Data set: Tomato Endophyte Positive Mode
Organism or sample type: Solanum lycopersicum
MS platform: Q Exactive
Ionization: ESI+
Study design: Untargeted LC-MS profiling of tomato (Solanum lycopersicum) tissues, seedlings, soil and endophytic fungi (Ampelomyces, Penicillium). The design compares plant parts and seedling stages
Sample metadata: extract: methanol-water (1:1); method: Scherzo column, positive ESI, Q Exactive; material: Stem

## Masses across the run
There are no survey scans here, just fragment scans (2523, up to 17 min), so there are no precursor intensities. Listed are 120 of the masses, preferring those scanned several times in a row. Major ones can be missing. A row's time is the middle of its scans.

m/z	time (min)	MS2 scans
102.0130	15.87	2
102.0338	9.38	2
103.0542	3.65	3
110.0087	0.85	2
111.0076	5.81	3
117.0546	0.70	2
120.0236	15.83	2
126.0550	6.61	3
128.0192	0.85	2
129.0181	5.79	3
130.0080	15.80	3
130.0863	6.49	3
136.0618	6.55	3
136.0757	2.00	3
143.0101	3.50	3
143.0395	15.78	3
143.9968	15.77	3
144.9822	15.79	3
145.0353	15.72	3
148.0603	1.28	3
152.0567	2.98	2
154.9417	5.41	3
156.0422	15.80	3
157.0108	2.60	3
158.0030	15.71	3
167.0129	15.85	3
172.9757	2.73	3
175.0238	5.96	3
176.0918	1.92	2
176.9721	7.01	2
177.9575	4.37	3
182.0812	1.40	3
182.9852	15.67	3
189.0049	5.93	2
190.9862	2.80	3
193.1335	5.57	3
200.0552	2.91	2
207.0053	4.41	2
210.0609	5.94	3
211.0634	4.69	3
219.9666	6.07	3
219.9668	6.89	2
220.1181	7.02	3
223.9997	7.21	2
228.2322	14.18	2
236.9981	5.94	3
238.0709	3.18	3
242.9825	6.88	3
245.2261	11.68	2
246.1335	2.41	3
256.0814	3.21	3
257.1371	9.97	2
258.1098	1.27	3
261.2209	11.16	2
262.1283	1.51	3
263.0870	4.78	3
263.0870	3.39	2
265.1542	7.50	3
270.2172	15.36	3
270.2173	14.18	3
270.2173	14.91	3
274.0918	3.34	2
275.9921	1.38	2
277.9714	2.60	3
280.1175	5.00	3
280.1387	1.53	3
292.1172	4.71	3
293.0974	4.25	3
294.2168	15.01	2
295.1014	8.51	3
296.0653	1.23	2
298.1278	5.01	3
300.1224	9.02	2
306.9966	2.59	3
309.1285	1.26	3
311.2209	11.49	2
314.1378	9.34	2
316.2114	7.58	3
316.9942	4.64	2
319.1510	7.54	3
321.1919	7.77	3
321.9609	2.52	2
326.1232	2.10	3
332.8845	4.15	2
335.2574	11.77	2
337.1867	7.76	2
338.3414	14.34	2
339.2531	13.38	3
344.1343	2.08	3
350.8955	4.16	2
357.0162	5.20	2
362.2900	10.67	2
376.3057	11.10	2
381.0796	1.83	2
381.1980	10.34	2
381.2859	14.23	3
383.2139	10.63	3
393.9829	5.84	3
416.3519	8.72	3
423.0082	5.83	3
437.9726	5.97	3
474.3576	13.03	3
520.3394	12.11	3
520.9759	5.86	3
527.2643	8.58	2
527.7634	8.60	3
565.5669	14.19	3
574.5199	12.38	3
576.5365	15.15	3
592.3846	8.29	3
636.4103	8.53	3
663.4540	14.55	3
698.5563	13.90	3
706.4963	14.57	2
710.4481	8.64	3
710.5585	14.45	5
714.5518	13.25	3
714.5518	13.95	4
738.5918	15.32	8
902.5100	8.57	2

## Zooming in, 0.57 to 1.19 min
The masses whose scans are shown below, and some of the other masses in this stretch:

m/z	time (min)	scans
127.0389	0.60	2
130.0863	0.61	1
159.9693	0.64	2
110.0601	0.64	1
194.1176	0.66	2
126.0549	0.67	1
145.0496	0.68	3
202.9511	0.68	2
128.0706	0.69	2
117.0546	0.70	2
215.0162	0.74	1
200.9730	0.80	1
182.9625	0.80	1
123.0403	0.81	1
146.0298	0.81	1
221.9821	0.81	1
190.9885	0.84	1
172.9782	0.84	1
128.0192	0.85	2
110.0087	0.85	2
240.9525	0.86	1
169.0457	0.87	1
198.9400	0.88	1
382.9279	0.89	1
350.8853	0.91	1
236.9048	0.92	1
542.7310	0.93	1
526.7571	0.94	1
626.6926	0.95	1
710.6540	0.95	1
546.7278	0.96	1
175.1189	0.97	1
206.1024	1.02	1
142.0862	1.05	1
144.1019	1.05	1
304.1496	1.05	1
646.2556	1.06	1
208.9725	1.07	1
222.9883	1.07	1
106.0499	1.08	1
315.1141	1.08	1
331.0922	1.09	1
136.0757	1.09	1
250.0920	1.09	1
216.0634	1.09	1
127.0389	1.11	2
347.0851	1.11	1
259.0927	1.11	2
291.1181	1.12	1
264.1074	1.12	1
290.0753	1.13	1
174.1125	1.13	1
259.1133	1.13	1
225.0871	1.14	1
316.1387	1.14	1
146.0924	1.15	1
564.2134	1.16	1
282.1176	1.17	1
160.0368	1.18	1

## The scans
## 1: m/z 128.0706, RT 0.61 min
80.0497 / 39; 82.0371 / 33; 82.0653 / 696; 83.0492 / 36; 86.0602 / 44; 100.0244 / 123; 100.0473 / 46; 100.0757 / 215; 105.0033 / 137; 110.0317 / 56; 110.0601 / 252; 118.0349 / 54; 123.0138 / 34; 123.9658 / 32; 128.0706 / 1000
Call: Ion formula C6H10NO2+; adduct and structure open.
Peak assignments: 80.0497 = C5H6N+ (CH4O2 lost); 82.0653 = C5H8N+ (CH2O2 lost); 83.0492 = C5H7O+ (CH3NO lost); 86.0602 = C4H8NO+ (C2H2O lost); 100.0757 = C5H10NO+ (CO lost); 110.0601 = C6H8NO+ (H2O lost); 128.0706 = C6H10NO2+ precursor

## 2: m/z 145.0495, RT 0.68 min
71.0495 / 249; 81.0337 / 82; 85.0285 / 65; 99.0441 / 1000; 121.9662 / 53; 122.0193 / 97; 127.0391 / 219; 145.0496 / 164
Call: Ion formula C6H9O4+; adduct and structure open.
Peak assignments: 71.0495 = C4H7O+ (C2H2O3 lost); 81.0337 = C5H5O+ (CH2O2 + H2O lost); 85.0285 = C4H5O2+ (C2H4O2 lost); 99.0441 = C5H7O2+ (CH2O2 lost); 127.0391 = C6H7O3+ (H2O lost); 145.0496 = C6H9O4+ precursor

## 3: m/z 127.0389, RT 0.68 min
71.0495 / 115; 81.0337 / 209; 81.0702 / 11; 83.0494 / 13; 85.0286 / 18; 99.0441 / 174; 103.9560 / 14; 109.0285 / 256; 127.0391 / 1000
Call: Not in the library, but it fragments like patulin (O=C1C=C2C(=CCOC2O)O1) offset by -27.9949 = -CO. 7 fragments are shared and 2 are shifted. Formula C6H6O3, [M+H]+. The formula is firmer than the structure.
Peak assignments: 71.0495 = C4H7O+ (C2O2 lost); 81.0337 = C5H5O+ (CH2O2 lost); 83.0494 = C5H7O+ (CO2 lost); 85.0286 = C4H5O2+ (C2H2O lost); 99.0441 = C5H7O2+ (CO lost); 109.0285 = C6H5O2+ (H2O lost); 127.0391 = C6H7O3+ precursor

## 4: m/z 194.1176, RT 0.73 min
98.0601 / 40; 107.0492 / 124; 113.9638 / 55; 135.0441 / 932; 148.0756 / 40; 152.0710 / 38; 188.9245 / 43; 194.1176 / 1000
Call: Ion formula C11H16NO2+; adduct and structure open.
Peak assignments: 98.0601 = C5H8NO+ (C6H8O lost); 107.0492 = C7H7O+ (C4H9NO lost); 135.0441 = C8H7O2+ (C3H9N lost); 148.0756 = C9H10NO+ (C2H6O lost); 152.0710 = C8H10NO2+ (C3H6 lost); 194.1176 = C11H16NO2+ precursor

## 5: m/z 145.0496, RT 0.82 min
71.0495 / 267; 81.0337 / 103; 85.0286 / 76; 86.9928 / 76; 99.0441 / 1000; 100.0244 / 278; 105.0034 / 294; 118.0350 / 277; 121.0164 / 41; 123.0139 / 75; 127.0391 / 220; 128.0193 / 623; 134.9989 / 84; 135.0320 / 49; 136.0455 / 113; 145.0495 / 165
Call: Ion formula C6H9O4+; adduct and structure open.
Peak assignments: 71.0495 = C4H7O+ (C2H2O3 lost); 81.0337 = C5H5O+ (CH2O2 + H2O lost); 85.0286 = C4H5O2+ (C2H4O2 lost); 99.0441 = C5H7O2+ (CH2O2 lost); 127.0391 = C6H7O3+ (H2O lost); 145.0495 = C6H9O4+ precursor

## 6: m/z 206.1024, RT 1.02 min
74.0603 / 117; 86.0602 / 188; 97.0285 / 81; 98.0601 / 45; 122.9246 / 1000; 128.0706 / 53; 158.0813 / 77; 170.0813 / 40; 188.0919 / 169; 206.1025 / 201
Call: Ion formula C8H16NO5+; adduct and structure open. Some main peaks are unassigned, so the spectrum may be mixed.

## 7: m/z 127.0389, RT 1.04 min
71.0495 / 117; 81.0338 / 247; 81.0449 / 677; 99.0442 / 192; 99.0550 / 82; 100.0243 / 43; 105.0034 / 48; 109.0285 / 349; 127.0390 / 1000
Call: Ion formula C6H7O3+; adduct and structure open.
Peak assignments: 71.0495 = C4H7O+ (C2O2 lost); 81.0338 = C5H5O+ (CH2O2 lost); 99.0442 = C5H7O2+ (CO lost); 109.0285 = C6H5O2+ (H2O lost); 127.0390 = C6H7O3+ precursor

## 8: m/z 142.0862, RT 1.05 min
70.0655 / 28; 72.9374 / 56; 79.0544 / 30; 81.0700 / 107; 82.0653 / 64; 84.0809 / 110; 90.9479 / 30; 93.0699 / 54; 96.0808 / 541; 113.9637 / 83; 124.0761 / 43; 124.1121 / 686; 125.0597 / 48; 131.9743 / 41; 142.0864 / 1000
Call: Ion formula C7H12NO2+; adduct and structure open.

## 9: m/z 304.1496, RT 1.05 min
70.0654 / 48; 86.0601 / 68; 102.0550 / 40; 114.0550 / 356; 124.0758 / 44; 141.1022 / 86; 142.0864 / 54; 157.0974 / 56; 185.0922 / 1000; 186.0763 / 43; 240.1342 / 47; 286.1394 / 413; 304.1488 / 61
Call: [M+H]+ of C12H21N3O6, probably Nicotianamine, NC(CCNC(CCN1CCC1C(=O)O)C(=O)O)C(=O)O. Likely class: Carboxylic acids and derivatives.
Structure candidates for C12H21N3O6 [M+H]+, most likely first: 76% Nicotianamine, NC(CCNC(CCN1CCC1C(=O)O)C(=O)O)C(=O)O; 24% not listed
Peak assignments: 70.0654 = C4H8N+; 86.0601 = C4H8NO+; 102.0550 = C4H8NO2+; 114.0550 = C5H8NO2+; 124.0758 = C7H10NO+; 141.1022 = C7H13N2O+; 142.0864 = C7H12NO2+; 157.0974 = C7H13N2O2+; 185.0922 = C8H13N2O3+; 186.0763 = C8H12NO4+; 240.1342 = C11H18N3O3+ (CH2O2 + H2O lost); 286.1394 = C12H20N3O5+ (H2O lost); 304.1488 = C12H22N3O6+ precursor

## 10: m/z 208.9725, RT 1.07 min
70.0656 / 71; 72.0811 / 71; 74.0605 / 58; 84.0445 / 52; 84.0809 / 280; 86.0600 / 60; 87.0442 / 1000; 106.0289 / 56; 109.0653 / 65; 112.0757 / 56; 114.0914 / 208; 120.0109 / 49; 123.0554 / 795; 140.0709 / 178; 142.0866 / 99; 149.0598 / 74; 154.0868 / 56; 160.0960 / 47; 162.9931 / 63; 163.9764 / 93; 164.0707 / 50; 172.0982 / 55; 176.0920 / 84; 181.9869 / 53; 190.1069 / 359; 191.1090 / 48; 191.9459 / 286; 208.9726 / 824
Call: Reads as inorganic or metal-containing ion. A better scan would help confirm this.

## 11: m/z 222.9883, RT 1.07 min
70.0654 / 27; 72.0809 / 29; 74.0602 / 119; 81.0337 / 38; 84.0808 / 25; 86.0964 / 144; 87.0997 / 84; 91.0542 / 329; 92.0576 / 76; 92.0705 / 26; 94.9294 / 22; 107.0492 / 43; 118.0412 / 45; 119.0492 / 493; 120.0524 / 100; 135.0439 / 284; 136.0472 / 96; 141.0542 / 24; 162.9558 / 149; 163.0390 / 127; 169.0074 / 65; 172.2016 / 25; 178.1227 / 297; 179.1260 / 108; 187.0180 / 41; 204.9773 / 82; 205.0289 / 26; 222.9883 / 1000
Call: Losses from the precursor: H2O to 204.9773. No formula scored well. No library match.

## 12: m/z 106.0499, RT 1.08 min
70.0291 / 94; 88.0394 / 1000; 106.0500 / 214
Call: [M+H]+ of C3H7NO3, probably SERINE, NC(CO)C(=O)O. Likely class: Carboxylic acids and derivatives.
Structure candidates for C3H7NO3 [M+H]+, most likely first: 75% SERINE, NC(CO)C(=O)O; 25% not listed
Peak assignments: 70.0291 = C3H4NO+ (2 H2O lost); 88.0394 = C3H6NO2+ (H2O lost); 106.0500 = C3H8NO3+ precursor

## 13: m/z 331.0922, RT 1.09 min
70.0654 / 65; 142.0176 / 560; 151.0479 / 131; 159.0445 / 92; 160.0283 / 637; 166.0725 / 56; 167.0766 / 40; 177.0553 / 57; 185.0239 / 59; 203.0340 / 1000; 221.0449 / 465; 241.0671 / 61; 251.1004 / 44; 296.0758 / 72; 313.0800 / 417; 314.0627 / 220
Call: Probably not a sample metabolite as such: calcium adduct ion, CaC10H19N4O6+.

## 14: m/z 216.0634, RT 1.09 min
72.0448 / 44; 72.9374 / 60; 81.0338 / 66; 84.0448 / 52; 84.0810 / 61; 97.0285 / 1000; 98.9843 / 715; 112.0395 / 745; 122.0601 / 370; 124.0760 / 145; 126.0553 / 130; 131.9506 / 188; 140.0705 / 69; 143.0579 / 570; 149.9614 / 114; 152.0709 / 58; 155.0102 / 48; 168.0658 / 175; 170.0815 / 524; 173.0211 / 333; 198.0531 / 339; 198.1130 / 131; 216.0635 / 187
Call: [M+H]+ of C5H14NO6P, probably glycerol-3-phosphoethanolamine, NCCOP(=O)(O)OCC(O)CO. A better scan would help confirm this.
Structure candidates for C5H14NO6P [M+H]+, most likely first: 85% glycerol-3-phosphoethanolamine, NCCOP(=O)(O)OCC(O)CO; 15% not listed
Peak assignments: 72.0448 = C3H6NO+; 81.0338 = C5H5O+; 84.0448 = C4H6NO+; 84.0810 = C5H10N+; 97.0285 = C5H5O2+; 98.9843 = H4O4P+; 112.0395 = C5H6NO2+; 155.0102 = C3H8O5P+ (C2H7NO lost); 173.0211 = C3H10O6P+ (C2H5N lost); 198.0531 = C5H13NO5P+ (H2O lost); 216.0635 = C5H15NO6P+ precursor

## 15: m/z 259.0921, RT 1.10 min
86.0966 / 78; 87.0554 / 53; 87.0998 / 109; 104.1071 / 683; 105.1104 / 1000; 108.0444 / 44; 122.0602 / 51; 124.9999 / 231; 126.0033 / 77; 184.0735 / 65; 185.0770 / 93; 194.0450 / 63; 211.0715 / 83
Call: Ion formula C10H15N2O6+; adduct and structure open. A better scan would help confirm this. Some main peaks are unassigned, so the spectrum may be mixed.

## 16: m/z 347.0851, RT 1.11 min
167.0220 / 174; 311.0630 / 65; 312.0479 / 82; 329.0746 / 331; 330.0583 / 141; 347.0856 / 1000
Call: Tentatively NC(=O)CCC(NCC(=O)C(O)C(O)C(O)CO)C(=O)O or a related isomer (C11H20N2O8, [M+K]+). Likely class: Carboxylic acids and derivatives. Another ion of the same compound would help confirm this.
Peak assignments: 167.0220 = C5H8KN2O2+; 311.0630 = C11H16KN2O6+ (2 H2O lost); 312.0479 = C11H15KNO7+ (H2O + NH3 lost); 329.0746 = C11H18KN2O7+ (H2O lost); 330.0583 = C11H17KNO8+ (NH3 lost); 347.0856 = C11H20KN2O8+ precursor

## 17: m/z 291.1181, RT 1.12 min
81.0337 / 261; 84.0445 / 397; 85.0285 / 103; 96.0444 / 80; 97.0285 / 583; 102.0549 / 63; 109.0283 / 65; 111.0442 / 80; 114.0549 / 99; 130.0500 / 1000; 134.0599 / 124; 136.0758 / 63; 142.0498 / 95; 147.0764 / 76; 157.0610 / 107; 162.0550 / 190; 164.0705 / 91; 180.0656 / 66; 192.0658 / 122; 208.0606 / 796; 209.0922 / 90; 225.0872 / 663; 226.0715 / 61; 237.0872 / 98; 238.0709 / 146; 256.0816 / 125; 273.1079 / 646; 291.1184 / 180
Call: Likely formula C11H18N2O7 ([M+H]+, ion C11H19N2O7+). Likely class: Carboxylic acids and derivatives.
Structure candidates, most likely first: 25% Chrysopine, NC(=O)CCC1NCC2(OCC(O)C(O)C2O)OC1=O as [M+H]+; 21% NC(=O)CCC(NCC(=O)C(O)C(O)C(O)CO)C(=O)O as [M+H-H2O]+; 54% not listed
Peak assignments: 81.0337 = C5H5O+; 84.0445 = C4H6NO+; 85.0285 = C4H5O2+; 96.0444 = C5H6NO+; 97.0285 = C5H5O2+; 102.0549 = C4H8NO2+; 109.0283 = C6H5O2+; 111.0442 = C6H7O2+; 114.0549 = C5H8NO2+; 130.0500 = C5H8NO3+; 134.0599 = C8H8NO+; 136.0758 = C8H10NO+; 142.0498 = C6H8NO3+; 147.0764 = C5H11N2O3+; 157.0610 = C6H9N2O3+; 162.0550 = C9H8NO2+; 164.0705 = C9H10NO2+; 180.0656 = C9H10NO3+; 192.0658 = C10H10NO3+; 208.0606 = C10H10NO4+; 209.0922 = C10H13N2O3+; 225.0872 = C10H13N2O4+; 226.0715 = C10H12NO5+; 237.0872 = C11H13N2O4+ (3 H2O lost); 238.0709 = C11H12NO5+ (2 H2O + NH3 lost); 256.0816 = C11H14NO6+ (H2O + NH3 lost); 273.1079 = C11H17N2O6+ (H2O lost); 291.1184 = C11H19N2O7+ precursor

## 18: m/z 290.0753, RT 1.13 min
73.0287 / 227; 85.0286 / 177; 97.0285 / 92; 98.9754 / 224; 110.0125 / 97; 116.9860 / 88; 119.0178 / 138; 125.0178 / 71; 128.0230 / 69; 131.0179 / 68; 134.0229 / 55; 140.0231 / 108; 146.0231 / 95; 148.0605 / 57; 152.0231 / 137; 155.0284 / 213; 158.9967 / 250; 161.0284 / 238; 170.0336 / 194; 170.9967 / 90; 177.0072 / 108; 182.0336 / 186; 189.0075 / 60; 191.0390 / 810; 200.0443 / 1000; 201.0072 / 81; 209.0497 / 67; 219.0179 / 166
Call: By mass alone: 97.0285 C5H5O2+, 85.0286 C4H5O2+, 73.0287 C3H5O2+. No formula scored well. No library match.

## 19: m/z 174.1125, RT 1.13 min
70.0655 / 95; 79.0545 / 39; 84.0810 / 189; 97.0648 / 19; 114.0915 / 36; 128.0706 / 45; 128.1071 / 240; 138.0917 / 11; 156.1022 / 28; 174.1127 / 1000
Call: Level 3: related to the [M+H]+ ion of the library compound, CCC(NC(C(=O)O)C(C)O)C(=O)O, with -O2 (-31.9898 Da). (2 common, 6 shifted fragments) Likely C8H15NO3, observed as [M+H]+. Probably two oxygens fewer; the site is not known. The formula is firmer than the structure.
Peak assignments: 70.0655 = C4H8N+; 84.0810 = C5H10N+ (C3H6O3 lost); 114.0915 = C6H12NO+ (C2H4O2 lost); 128.1071 = C7H14NO+ (CH2O2 lost); 138.0917 = C8H12NO+ (2 H2O lost); 156.1022 = C8H14NO2+ (H2O lost); 174.1127 = C8H16NO3+ precursor

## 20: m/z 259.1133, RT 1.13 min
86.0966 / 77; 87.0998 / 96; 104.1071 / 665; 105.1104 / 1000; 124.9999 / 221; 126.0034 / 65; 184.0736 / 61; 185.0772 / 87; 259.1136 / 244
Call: Ion formula C8H21NO6P+; adduct and structure open. What was isolated is the M+1 isotope of that ion.

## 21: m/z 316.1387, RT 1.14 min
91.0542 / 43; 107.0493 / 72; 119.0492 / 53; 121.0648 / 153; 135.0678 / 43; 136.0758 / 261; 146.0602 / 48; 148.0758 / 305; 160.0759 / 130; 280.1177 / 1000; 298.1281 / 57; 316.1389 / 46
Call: Likely formula C14H21NO7 ([M+H]+, ion C14H22NO7+).
Structure candidates for C14H21NO7 [M+H]+, most likely first: 6% Oc1ccc(C(O)CNCC2(O)OCC(O)C(O)C2O)cc1 (in silico); 5% OCC1OC(O)(CNCC(O)c2ccc(O)cc2)C(O)C1O (in silico); 89% not listed
Peak assignments: 91.0542 = C7H7+; 107.0493 = C7H7O+; 119.0492 = C8H7O+; 121.0648 = C8H9O+; 136.0758 = C8H10NO+; 146.0602 = C9H8NO+; 148.0758 = C9H10NO+; 160.0759 = C10H10NO+; 280.1177 = C14H18NO5+ (2 H2O lost); 298.1281 = C14H20NO6+ (H2O lost); 316.1389 = C14H22NO7+ precursor

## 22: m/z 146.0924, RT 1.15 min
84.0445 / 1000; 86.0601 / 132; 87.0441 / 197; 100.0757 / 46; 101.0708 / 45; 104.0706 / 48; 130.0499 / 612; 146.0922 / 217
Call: Likely formula C5H11N3O2 ([M+H]+, ion C5H12N3O2+). Likely class: Carboxylic acids and derivatives.
Structure candidates for C5H11N3O2 [M+H]+, most likely first: 38% 4-guanidinobutanoic acid, NC(N)=NCCCC(=O)O; 62% not listed
Peak assignments: 84.0445 = C4H6NO+ (CH6N2O lost); 86.0601 = C4H8NO+ (CH4N2O lost); 87.0441 = C4H7O2+ (CH5N3 lost); 101.0708 = C4H9N2O+ (CH3NO lost); 104.0706 = C4H10NO2+ (CH2N2 lost); 146.0922 = C5H12N3O2+ precursor

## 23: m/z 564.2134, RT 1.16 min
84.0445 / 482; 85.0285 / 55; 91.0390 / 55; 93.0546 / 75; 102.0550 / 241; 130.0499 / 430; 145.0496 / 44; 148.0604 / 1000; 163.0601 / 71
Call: By mass alone: 130.0499 C5H8NO3+, 102.0550 C4H8NO2+, 93.0546 C3H9O3+, 91.0390 C3H7O3+, 85.0285 C4H5O2+, 84.0445 C4H6NO+. No formula scored well. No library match.

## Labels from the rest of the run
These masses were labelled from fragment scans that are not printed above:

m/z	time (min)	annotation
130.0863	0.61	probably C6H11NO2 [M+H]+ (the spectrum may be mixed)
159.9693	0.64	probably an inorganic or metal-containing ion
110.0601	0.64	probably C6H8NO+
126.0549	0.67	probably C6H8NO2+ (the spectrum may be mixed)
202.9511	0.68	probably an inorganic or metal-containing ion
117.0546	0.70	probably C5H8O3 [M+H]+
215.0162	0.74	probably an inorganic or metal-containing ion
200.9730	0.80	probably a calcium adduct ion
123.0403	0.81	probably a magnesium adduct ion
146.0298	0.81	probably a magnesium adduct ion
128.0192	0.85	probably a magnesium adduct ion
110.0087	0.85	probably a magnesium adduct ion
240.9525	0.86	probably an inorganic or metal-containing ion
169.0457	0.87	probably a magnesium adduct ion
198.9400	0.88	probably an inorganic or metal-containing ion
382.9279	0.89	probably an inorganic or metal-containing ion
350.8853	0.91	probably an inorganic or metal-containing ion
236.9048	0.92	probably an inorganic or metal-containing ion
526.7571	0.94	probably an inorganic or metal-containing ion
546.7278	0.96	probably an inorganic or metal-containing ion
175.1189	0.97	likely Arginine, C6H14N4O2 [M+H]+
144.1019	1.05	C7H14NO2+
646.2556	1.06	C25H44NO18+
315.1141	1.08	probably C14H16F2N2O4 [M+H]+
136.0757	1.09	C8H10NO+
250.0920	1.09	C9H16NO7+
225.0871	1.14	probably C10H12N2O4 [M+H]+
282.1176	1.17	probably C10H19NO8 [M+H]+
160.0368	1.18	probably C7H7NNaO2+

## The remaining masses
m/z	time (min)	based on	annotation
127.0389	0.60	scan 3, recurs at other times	probably C6H6O3 [M+H]+ (perhaps background, or a peak's tail)
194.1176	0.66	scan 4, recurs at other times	C11H16NO2+ (perhaps background, or a peak's tail)
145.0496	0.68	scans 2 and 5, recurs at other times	C6H9O4+ (perhaps background, or a peak's tail)
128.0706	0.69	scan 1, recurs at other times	C6H10NO2+ (perhaps background, or a peak's tail)
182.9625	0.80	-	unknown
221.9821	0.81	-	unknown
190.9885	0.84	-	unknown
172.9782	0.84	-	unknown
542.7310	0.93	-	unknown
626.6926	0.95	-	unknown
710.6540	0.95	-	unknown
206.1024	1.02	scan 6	probably C8H16NO5+ (the spectrum may be mixed)
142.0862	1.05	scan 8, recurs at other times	probably C7H12NO2+ (perhaps background, or a peak's tail)
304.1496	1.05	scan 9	likely Nicotianamine, C12H21N3O6 [M+H]+
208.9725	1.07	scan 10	probably an inorganic or metal-containing ion
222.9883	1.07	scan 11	unknown
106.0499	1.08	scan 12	likely SERINE, C3H7NO3 [M+H]+
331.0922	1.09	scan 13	probably a calcium adduct ion
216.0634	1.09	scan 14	likely glycerol-3-phosphoethanolamine, C5H14NO6P [M+H]+
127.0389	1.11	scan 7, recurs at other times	C6H7O3+ (perhaps background, or a peak's tail)
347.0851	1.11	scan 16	tentatively NC(=O)CCC(NCC(=O)C(O)C(O)C(O)CO)C(=O)O or an isomer, C11H20N2O8 [M+K]+
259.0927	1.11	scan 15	probably C10H15N2O6+ (the spectrum may be mixed)
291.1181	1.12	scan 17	probably C11H18N2O7 [M+H]+
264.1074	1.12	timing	probably [M+H-H2O]+ of the molecule that gives 282.1176 (C10H19NO8)
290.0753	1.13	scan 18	unknown
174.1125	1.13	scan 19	probably C8H15NO3 [M+H]+
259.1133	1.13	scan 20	perhaps an isotope peak of C8H21NO6P+
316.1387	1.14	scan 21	probably C14H21NO7 [M+H]+
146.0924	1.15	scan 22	probably C5H11N3O2 [M+H]+
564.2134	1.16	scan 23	unknown

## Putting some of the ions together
- At 1.17 min, 2 masses probably come from one molecule, C10H19NO8: 282.1176 [M+H]+ and 264.1074 [M+H-H2O]+.